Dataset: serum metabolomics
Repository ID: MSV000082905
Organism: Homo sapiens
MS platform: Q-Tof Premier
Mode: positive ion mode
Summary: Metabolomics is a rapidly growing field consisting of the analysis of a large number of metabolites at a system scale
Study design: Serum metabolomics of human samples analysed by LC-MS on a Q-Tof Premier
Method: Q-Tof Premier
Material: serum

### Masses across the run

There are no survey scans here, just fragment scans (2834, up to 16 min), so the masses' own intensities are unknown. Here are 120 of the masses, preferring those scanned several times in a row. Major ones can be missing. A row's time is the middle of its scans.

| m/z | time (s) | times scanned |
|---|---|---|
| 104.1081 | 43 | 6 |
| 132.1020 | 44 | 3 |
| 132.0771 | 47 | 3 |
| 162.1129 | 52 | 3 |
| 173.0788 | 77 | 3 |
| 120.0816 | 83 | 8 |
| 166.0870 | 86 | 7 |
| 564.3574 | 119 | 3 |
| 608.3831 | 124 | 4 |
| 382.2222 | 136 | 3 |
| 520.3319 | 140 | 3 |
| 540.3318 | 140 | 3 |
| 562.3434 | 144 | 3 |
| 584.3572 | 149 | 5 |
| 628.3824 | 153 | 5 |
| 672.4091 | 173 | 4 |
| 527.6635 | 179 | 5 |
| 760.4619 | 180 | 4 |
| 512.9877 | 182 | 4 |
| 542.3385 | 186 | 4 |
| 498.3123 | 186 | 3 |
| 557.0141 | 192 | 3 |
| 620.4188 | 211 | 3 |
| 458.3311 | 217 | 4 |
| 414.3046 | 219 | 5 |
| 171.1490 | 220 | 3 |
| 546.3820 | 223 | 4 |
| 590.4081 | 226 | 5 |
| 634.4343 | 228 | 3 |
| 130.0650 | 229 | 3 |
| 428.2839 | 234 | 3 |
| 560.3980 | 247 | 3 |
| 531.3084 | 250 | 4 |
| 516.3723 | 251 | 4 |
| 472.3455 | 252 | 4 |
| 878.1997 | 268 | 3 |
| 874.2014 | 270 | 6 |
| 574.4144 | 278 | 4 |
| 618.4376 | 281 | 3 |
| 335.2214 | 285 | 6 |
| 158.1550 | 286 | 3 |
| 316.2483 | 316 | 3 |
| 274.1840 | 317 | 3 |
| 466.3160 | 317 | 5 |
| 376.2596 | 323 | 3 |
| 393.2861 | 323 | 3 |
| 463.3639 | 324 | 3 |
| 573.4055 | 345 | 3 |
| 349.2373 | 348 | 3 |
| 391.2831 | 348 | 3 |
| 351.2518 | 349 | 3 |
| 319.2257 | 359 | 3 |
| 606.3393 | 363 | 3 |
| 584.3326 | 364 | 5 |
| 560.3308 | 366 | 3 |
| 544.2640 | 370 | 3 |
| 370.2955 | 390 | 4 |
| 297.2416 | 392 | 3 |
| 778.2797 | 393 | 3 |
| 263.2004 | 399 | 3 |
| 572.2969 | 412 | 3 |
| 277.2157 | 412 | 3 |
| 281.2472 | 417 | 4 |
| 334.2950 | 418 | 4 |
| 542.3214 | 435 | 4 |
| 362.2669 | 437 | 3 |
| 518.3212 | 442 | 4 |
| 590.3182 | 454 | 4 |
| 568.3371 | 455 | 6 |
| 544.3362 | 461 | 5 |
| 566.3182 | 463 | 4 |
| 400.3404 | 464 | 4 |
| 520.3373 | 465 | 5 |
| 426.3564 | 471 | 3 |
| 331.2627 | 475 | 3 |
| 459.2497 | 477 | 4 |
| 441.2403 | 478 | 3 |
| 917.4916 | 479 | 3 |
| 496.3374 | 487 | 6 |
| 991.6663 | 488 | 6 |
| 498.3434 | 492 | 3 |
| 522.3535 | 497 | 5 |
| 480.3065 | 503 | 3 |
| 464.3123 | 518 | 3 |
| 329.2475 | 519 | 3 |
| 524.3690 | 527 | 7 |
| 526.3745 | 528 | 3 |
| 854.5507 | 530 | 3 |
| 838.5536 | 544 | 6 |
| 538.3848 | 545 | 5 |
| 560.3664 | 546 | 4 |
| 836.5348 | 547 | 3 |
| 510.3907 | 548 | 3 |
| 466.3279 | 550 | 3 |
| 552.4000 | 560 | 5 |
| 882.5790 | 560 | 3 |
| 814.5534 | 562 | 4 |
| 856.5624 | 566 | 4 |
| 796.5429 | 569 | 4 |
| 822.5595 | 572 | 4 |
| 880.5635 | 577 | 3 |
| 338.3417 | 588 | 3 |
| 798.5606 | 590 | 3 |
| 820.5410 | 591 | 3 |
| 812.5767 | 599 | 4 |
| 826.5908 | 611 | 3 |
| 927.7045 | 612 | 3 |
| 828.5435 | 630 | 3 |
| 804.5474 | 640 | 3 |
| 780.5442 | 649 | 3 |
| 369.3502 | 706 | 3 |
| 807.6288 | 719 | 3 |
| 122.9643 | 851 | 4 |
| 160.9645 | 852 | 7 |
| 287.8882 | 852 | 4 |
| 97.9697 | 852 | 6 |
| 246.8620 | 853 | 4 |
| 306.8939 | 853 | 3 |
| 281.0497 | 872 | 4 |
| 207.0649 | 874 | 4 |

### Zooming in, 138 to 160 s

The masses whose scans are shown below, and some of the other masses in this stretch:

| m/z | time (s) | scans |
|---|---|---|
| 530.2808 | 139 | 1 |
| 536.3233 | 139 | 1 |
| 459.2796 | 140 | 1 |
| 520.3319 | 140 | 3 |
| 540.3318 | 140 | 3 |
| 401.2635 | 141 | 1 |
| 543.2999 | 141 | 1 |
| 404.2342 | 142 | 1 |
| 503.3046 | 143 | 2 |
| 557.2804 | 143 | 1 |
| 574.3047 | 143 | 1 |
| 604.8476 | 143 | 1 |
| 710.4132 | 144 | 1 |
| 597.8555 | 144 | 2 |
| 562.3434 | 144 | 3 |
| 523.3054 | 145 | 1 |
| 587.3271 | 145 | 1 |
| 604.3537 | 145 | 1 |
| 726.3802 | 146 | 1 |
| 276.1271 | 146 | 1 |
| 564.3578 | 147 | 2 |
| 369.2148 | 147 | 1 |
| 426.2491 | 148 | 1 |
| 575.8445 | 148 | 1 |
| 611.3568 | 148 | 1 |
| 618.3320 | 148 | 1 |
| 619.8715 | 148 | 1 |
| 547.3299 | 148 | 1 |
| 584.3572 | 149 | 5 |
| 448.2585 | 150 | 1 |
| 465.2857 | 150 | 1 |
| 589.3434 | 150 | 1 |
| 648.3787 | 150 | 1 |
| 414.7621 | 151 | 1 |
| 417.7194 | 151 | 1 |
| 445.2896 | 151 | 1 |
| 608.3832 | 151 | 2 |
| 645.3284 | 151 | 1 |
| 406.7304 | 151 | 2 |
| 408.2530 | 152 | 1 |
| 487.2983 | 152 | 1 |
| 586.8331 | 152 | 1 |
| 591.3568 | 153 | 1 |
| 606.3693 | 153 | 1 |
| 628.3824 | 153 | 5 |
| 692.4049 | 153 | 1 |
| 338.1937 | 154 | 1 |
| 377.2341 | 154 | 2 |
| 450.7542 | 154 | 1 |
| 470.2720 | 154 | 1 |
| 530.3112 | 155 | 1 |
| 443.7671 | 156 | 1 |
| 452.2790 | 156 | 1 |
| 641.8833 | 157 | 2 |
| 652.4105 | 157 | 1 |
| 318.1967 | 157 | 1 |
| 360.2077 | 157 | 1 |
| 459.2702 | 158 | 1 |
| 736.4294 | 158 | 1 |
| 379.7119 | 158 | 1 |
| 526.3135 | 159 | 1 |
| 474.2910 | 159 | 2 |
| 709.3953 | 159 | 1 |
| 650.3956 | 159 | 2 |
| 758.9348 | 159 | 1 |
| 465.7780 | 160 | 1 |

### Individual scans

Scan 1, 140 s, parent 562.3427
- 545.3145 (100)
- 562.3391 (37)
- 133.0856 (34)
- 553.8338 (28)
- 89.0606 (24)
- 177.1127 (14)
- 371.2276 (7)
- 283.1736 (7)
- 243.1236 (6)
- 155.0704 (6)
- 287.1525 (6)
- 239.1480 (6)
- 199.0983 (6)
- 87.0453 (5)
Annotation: Fragments with one fitting formula: 89.0606 C4H9O2+, 87.0453 C4H7O2+. Commonly read as 89.0606 (polyethylene glycol unit), though other structures fit. Formula candidates: C28H52NO8S+, score 0.16. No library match.

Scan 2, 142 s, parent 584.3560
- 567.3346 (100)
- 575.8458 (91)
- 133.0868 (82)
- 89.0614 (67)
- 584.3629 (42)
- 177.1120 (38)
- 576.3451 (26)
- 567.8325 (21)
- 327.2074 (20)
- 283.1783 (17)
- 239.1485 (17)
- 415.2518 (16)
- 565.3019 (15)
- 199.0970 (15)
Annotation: Precursor loses NH3 to 567.3346. Fragments with one fitting formula: 89.0614 C4H9O2+. Commonly read as 89.0614 (polyethylene glycol unit), though other structures fit. No formula scored well. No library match.

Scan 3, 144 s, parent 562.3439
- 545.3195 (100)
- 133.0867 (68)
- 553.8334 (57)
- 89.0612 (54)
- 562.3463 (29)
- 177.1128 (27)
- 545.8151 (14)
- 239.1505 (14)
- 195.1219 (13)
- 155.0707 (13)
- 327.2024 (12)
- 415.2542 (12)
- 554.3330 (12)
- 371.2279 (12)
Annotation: Precursor loses NH3 to 545.3195. Fragments with one fitting formula: 89.0612 C4H9O2+. Commonly read as 89.0612 (polyethylene glycol unit), though other structures fit. No formula scored well. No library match.

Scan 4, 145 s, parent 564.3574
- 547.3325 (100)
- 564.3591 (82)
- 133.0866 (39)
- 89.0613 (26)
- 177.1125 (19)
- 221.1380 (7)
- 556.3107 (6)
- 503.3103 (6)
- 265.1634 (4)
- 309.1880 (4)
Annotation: The precursor loses H3N (ammonia) to 547.3325. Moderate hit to dodecaethylene glycol, OCCOCCOCCOCCOCCOCCOCCOCCOCCOCCOCCOCCO; C24H50O13 as [M+NH4]+. The formula is firmer than the structure.

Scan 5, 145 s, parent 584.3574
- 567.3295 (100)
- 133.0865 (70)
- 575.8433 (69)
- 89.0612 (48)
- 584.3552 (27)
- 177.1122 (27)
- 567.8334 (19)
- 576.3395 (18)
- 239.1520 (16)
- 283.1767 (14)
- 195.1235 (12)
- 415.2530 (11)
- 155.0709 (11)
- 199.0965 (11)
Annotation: Fragments with one fitting formula: 89.0612 C4H9O2+. Commonly read as 89.0612 (polyethylene glycol unit), though other structures fit. No formula scored well. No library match.

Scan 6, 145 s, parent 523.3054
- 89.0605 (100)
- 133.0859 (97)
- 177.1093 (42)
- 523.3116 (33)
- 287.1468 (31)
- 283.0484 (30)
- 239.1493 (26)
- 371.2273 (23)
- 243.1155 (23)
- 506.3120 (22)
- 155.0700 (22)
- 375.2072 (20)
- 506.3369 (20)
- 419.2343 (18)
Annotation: Fragments with one fitting formula: 89.0605 C4H9O2+. Commonly read as 89.0605 (polyethylene glycol unit), though other structures fit. No formula scored well. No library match.

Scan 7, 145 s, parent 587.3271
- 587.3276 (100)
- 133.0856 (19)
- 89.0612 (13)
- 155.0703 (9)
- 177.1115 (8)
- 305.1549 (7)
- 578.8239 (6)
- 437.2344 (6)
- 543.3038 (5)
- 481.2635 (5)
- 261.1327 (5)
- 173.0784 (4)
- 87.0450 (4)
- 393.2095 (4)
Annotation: Assigned ions: 133.0856 C6H13O3+, 89.0612 C4H9O2+. Tentative composition C26H51O14+. (p = 0.73)

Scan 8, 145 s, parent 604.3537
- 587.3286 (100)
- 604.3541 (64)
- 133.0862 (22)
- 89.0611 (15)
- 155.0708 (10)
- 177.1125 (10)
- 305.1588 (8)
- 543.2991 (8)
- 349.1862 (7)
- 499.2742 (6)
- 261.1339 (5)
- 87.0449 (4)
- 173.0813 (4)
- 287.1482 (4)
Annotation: Peaks explained: 587.3286 C26H51O14+, 155.0708 C8H11O3+, 133.0862 C6H13O3+, 89.0611 C4H9O2+. Ion C26H54NO14+, likely [M+NH4]+ of C26H50O14; structure open. (p = 0.94)

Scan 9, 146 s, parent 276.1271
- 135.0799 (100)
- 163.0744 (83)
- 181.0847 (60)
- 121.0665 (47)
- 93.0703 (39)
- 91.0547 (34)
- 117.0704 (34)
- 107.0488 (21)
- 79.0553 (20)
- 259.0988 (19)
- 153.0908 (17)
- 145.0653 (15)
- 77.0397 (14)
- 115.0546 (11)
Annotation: Assigned ions: 135.0799 C9H11O+, 121.0665 C8H9O+, 93.0703 C7H9+. Ion C12H22NO4S+, likely [M+NH4]+ of C12H18O4S; structure open. (p = 0.91)

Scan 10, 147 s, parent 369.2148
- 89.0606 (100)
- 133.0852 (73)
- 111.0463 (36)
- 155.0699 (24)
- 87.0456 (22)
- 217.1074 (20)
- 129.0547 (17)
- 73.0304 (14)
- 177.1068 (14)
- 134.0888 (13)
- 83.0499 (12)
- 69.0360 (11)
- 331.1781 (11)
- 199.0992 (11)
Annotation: Fragments with one fitting formula: 89.0606 C4H9O2+, 87.0456 C4H7O2+. Commonly read as 89.0606 (polyethylene glycol unit), though other structures fit. No formula scored well. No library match.

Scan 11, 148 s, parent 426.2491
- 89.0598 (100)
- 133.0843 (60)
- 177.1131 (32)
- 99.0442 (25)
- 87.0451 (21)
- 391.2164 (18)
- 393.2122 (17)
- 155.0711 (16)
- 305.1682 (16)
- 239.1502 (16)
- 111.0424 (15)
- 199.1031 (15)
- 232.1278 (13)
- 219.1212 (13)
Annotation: Precursor loses H2O + NH3 to 391.2164. Fragments with one fitting formula: 89.0598 C4H9O2+, 87.0451 C4H7O2+. Commonly read as 89.0598 (polyethylene glycol unit), though other structures fit. No formula scored well. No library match.

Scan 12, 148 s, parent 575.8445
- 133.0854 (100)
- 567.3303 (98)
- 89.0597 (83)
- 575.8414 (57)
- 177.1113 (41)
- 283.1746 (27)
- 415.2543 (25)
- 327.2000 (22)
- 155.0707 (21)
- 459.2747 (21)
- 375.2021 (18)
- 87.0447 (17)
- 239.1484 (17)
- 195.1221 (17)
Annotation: Fragments with one fitting formula: 89.0597 C4H9O2+, 87.0447 C4H7O2+. Commonly read as 89.0597 (polyethylene glycol unit), though other structures fit. No formula scored well. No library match.

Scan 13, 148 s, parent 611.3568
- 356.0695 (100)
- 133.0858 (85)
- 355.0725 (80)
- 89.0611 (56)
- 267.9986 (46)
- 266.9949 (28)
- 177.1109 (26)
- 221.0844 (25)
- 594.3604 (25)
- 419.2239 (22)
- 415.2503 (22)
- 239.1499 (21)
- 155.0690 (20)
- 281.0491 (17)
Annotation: Fragments with one fitting formula: 89.0611 C4H9O2+. Commonly read as 89.0611 (polyethylene glycol unit), though other structures fit. No formula scored well. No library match.

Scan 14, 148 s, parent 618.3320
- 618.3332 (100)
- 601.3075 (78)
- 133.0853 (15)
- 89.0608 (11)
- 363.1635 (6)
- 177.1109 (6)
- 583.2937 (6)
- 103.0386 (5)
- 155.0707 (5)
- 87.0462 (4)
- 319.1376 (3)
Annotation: Precursor loses NH3 to 601.3075. Fragments with one fitting formula: 103.0386 C4H7O3+, 89.0608 C4H9O2+. No formula scored well. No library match.

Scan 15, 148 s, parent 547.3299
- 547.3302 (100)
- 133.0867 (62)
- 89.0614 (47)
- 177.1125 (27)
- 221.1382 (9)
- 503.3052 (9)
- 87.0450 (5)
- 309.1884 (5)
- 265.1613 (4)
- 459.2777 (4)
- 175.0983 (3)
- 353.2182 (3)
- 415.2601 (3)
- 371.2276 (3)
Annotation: Comes out with scan 4, and together they fit one molecule, C24H50O13, as [M+NH4]+ there and [M+H]+ here. The ion is then C24H51O13+.

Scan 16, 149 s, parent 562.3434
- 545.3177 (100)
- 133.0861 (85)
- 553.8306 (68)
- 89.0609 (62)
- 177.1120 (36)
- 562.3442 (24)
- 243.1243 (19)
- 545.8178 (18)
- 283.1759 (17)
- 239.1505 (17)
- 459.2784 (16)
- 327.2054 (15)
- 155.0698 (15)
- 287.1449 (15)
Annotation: Fragments with one fitting formula: 89.0609 C4H9O2+. Commonly read as 89.0609 (polyethylene glycol unit), though other structures fit. No formula scored well. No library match.

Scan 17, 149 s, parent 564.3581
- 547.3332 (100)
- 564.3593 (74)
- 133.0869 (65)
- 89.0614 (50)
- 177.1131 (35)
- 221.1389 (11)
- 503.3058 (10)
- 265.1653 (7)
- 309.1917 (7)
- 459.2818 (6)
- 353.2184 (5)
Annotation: Fragment formulas: 547.3332 C24H51O13+, 177.1131 C8H17O4+, 133.0869 C6H13O3+, 89.0614 C4H9O2+. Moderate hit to dodecaethylene glycol, OCCOCCOCCOCCOCCOCCOCCOCCOCCOCCOCCOCCO; C24H50O13 as [M+NH4]+. The formula is firmer than the structure. Belongs to Organic oxygen compounds / Organooxygen compounds.

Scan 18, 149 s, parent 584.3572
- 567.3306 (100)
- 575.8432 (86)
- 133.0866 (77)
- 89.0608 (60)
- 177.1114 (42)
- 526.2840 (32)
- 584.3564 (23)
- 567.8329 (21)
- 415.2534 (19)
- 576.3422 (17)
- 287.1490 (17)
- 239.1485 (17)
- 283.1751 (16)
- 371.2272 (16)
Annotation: Fragments with one fitting formula: 89.0608 C4H9O2+. Commonly read as 89.0608 (polyethylene glycol unit), though other structures fit. No formula scored well. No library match.

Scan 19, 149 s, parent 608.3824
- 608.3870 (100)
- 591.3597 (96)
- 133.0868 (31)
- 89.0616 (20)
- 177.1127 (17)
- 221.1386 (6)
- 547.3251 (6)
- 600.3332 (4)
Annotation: Precursor loses NH3 to 591.3597. [M+NH4]+ of C26H54O14, probably HO-PEG13-OH, OCCOCCOCCOCCOCCOCCOCCOCCOCCOCCOCCOCCOCCO. (p = 0.83). Likely class: Organooxygen compounds.
Ranked candidates for C26H54O14 [M+NH4]+: HO-PEG13-OH, OCCOCCOCCOCCOCCOCCOCCOCCOCCOCCOCCOCCOCCO (0.83); not listed (0.17)

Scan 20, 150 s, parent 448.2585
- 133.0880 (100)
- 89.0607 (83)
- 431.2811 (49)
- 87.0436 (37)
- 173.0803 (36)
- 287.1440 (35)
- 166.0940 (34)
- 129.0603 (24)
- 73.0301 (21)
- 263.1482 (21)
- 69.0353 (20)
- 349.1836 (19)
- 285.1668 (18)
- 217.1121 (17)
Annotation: Fragments with one fitting formula: 89.0607 C4H9O2+, 87.0436 C4H7O2+, 73.0301 C3H5O2+. Commonly read as 89.0607 (polyethylene glycol unit), though other structures fit. No formula scored well. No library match.

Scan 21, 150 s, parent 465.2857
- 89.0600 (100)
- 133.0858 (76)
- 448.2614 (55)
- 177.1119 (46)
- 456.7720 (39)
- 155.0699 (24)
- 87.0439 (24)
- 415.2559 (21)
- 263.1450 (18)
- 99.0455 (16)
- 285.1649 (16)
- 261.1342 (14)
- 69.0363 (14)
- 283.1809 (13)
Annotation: Precursor loses NH3 to 448.2614. Fragments with one fitting formula: 99.0455 C5H7O2+, 89.0600 C4H9O2+, 87.0439 C4H7O2+. Commonly read as 89.0600 (polyethylene glycol unit), though other structures fit. No formula scored well. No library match.

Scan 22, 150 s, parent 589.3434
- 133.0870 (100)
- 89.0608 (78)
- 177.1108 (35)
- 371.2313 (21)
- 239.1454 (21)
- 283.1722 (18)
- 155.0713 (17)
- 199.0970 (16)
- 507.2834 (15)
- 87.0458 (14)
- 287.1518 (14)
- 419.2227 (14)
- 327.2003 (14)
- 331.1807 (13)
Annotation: Fragments with one fitting formula: 89.0608 C4H9O2+, 87.0458 C4H7O2+. Commonly read as 89.0608 (polyethylene glycol unit), though other structures fit. No formula scored well. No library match.

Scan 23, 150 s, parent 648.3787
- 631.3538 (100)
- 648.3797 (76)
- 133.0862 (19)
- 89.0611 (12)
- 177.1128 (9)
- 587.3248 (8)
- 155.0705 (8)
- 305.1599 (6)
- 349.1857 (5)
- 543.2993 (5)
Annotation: Assigned product ions: 631.3538 C28H55O15+, 305.1599 C14H25O7+, 177.1128 C8H17O4+, 155.0705 C8H11O3+, 133.0862 C6H13O3+, 89.0611 C4H9O2+. Ion C28H58NO15+, likely [M+NH4]+ of C28H54O15; structure open. (p = 0.92).
Ranked candidates for C28H54O15 [M+NH4]+: OCCOCCOCCOCCOCCOCCOC1COC2C(OCCOCCOCCOCCOCCO)COC12 (in silico) (0.08); O=C(O)CCCCC(=O)OCCOCCOCCOCCOCCOCCOCCOCCOCCOCCOCCO (0.05); not listed (0.87)

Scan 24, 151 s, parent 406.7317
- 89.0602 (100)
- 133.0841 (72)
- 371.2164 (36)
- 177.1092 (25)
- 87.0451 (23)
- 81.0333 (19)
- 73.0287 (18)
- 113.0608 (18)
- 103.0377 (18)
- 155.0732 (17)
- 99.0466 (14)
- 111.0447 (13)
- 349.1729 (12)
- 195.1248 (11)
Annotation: Fragments with one fitting formula: 89.0602 C4H9O2+, 87.0451 C4H7O2+, 73.0287 C3H5O2+. Commonly read as 89.0602 (polyethylene glycol unit), though other structures fit. No formula scored well. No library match.

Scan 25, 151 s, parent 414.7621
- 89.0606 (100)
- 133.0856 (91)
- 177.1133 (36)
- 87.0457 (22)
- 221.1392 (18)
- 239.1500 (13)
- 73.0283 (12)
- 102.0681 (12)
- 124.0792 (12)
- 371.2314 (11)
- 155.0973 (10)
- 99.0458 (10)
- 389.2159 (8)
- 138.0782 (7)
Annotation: Fragments with one fitting formula: 99.0458 C5H7O2+, 89.0606 C4H9O2+, 87.0457 C4H7O2+, 73.0283 C3H5O2+. Commonly read as 89.0606 (polyethylene glycol unit), though other structures fit. No formula scored well. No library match.

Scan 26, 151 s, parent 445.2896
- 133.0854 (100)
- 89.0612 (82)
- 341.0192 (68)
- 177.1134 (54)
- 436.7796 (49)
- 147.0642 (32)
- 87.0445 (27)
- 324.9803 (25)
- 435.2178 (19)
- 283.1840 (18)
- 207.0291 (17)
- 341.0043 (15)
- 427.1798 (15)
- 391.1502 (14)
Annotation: Fragments with one fitting formula: 89.0612 C4H9O2+, 87.0445 C4H7O2+. Commonly read as 89.0612 (polyethylene glycol unit), though other structures fit. No formula scored well. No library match.

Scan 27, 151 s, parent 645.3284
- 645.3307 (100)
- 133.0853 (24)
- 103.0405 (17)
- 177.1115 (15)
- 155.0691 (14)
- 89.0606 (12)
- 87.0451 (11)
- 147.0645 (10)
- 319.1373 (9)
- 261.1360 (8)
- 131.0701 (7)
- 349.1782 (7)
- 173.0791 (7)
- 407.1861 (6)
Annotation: Assigned ions: 177.1115 C8H17O4+, 133.0853 C6H13O3+, 103.0405 C4H7O3+. Tentative composition C28H53O16+. (p = 0.52).
Ranked candidates for C28H52O16 [M+H]+: O=C(O)CCCCC(=O)OCCOCCOCCOCCOCCOCCOCCOCCOCCOCCOCC(=O)O (0.23); COCC1OC(O)C(OC)C(OC)C1OC1OC(COC)C(OC2OC(COC)C(OC)C(OC)C2OC)C(OC)C1OC (0.07); COCC1OC(OCC2OC(O)C(OC)C(OC3OC(COC)C(OC)C(OC)C3OC)C2OC)C(OC)C(OC)C1OC (0.07); COCC1OC(OCC2OC(OCC3OC(O)C(OC)C(OC)C3OC)C(OC)C(OC)C2OC)C(OC)C(OC)C1OC (0.06); not listed (0.57)

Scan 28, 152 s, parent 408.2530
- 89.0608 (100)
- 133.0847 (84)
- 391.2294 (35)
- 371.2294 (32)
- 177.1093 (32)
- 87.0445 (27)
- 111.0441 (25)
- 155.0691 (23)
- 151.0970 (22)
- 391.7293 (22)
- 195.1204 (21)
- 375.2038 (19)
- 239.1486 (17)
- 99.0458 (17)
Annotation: Precursor loses NH3 to 391.2294. Fragments with one fitting formula: 99.0458 C5H7O2+, 89.0608 C4H9O2+, 87.0445 C4H7O2+. Commonly read as 89.0608 (polyethylene glycol unit), though other structures fit. No formula scored well. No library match.

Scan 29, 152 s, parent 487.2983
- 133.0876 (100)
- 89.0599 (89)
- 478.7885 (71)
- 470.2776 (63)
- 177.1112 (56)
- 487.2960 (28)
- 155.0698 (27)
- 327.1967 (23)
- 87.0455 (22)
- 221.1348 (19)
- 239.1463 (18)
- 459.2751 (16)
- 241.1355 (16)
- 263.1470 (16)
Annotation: Precursor loses NH3 to 470.2776. Fragments with one fitting formula: 89.0599 C4H9O2+, 87.0455 C4H7O2+. Commonly read as 89.0599 (polyethylene glycol unit), though other structures fit. No formula scored well. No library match.

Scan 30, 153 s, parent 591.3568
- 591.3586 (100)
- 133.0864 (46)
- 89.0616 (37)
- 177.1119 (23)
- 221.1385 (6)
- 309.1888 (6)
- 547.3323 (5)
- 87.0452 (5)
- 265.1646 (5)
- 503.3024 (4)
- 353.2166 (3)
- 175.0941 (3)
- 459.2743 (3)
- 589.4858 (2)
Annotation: Comes out with scan 19, and the two masses fit one molecule, C26H54O14, as [M+NH4]+ there and [M+H]+ here. Fragment formulas: 221.1385 C10H21O5+, 177.1119 C8H17O4+, 133.0864 C6H13O3+. C26H54O14, seen as [M+H]+; assigned to HO-PEG13-OH, OCCOCCOCCOCCOCCOCCOCCOCCOCCOCCOCCOCCOCCO. (p = 0.91).
Ranked candidates for C26H54O14 [M+H]+: HO-PEG13-OH, OCCOCCOCCOCCOCCOCCOCCOCCOCCOCCOCCOCCOCCO (0.91); not listed (0.09)

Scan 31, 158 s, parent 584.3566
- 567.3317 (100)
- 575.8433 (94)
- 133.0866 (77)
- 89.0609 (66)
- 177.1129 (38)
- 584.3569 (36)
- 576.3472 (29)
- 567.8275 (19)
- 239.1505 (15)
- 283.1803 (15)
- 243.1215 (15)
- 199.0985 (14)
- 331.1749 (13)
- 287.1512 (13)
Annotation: Precursor loses NH3 to 567.3317. Fragments with one fitting formula: 89.0609 C4H9O2+. Commonly read as 89.0609 (polyethylene glycol unit), though other structures fit. No formula scored well. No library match.

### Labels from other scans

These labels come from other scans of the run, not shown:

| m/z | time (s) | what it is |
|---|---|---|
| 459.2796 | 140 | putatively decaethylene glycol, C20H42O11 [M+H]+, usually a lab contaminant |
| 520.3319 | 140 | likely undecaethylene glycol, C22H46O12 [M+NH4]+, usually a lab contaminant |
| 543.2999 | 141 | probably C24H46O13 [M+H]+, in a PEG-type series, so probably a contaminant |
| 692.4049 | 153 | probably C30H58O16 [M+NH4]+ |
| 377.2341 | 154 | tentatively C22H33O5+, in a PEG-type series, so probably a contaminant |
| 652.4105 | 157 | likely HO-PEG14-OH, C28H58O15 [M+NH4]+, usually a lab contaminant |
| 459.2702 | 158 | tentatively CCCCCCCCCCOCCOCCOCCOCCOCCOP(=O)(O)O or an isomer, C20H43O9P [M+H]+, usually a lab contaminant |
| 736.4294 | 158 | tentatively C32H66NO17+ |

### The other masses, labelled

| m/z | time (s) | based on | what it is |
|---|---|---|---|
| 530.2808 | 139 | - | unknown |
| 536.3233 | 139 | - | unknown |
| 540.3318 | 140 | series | probably an ethoxylated polymer, one of a series with steps of C2H4O |
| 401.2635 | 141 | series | probably an ethoxylated polymer, one of a series with steps of C2H4O |
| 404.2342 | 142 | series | probably an ethoxylated polymer, one of a series with steps of C2H4O |
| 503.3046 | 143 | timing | probably [M+H]+ of the molecule that gives 520.3319 (likely undecaethylene glycol), usually a lab contaminant |
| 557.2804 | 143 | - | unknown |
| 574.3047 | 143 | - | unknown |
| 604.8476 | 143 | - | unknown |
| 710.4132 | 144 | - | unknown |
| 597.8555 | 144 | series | probably an ethoxylated polymer, one of a series with steps of C2H4O |
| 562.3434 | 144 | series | probably an ethoxylated polymer, one of a series with steps of C2H4O |
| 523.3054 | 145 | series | probably an ethoxylated polymer, one of a series with steps of C2H4O |
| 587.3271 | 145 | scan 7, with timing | probably [M+H]+ of the molecule that gives 604.3537 (C26H50O14) |
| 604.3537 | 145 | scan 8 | probably C26H50O14 [M+NH4]+ |
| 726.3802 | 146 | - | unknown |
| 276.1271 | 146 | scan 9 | probably C12H18O4S [M+NH4]+ |
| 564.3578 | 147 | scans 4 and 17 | tentatively dodecaethylene glycol or an isomer, C24H50O13 [M+NH4]+, usually a lab contaminant |
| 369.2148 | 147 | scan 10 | unknown |
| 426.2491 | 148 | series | probably an ethoxylated polymer, one of a series with steps of C2H4O |
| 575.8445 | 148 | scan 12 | unknown |
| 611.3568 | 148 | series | probably an ethoxylated polymer, one of a series with steps of C2H4O |
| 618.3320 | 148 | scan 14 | unknown |
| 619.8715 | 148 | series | probably an ethoxylated polymer, one of a series with steps of C2H4O |
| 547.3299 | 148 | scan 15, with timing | probably [M+H]+ of the molecule that gives 564.3578 (tentatively dodecaethylene glycol or an isomer), usually a lab contaminant |
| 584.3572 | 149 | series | probably an ethoxylated polymer, one of a series with steps of C2H4O |
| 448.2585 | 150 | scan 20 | unknown |
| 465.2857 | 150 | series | probably an ethoxylated polymer, one of a series with steps of C2H4O |
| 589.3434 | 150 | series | probably an ethoxylated polymer, one of a series with steps of C2H4O |
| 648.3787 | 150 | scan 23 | probably C28H54O15 [M+NH4]+ |
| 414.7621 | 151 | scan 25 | unknown |
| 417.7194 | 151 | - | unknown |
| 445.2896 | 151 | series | probably an ethoxylated polymer, one of a series with steps of C2H4O |
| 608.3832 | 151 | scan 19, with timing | probably [M+NH4]+ of the molecule that gives 591.3568 (HO-PEG13-OH), usually a lab contaminant |
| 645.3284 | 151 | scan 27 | tentatively C28H53O16+ |
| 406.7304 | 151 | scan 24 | unknown |
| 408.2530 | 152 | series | probably an ethoxylated polymer, one of a series with steps of C2H4O |
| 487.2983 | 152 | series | probably an ethoxylated polymer, one of a series with steps of C2H4O |
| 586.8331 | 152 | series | probably an ethoxylated polymer, one of a series with steps of C2H4O |
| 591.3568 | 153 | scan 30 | HO-PEG13-OH, C26H54O14 [M+H]+, usually a lab contaminant |
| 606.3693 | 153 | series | probably an ethoxylated polymer, one of a series with steps of C2H4O |
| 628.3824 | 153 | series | probably an ethoxylated polymer, one of a series with steps of C2H4O |
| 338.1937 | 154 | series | probably an ethoxylated polymer, one of a series with steps of C2H4O |
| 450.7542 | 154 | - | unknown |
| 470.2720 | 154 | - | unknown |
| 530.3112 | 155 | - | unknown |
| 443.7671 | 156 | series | probably an ethoxylated polymer, one of a series with steps of C2H4O |
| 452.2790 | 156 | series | probably an ethoxylated polymer, one of a series with steps of C2H4O |
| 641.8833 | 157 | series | probably an ethoxylated polymer, one of a series with steps of C2H4O |
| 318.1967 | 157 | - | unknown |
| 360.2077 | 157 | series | probably an ethoxylated polymer, one of a series with steps of C2H4O |
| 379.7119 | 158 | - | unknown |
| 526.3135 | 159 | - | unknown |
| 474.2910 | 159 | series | probably an ethoxylated polymer, one of a series with steps of C2H4O |
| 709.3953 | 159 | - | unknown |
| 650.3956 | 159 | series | probably an ethoxylated polymer, one of a series with steps of C2H4O |
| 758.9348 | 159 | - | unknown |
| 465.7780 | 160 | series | probably an ethoxylated polymer, one of a series with steps of C2H4O |

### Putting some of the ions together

- At 140 s, 2 masses probably come from one molecule, likely undecaethylene glycol (C22H46O12), usually a lab contaminant: 520.3319 [M+NH4]+ and 503.3046 [M+H]+.
- At 145 s, 2 masses probably come from one molecule, C26H50O14: 604.3537 [M+NH4]+ and 587.3271 [M+H]+.
- At 147 s, 2 masses probably come from one molecule, tentatively dodecaethylene glycol or an isomer (C24H50O13), usually a lab contaminant: 564.3578 [M+NH4]+ and 547.3299 [M+H]+.
- At 153 s, 2 masses probably come from one molecule, HO-PEG13-OH (C26H54O14), usually a lab contaminant: 591.3568 [M+H]+ and 608.3832 [M+NH4]+.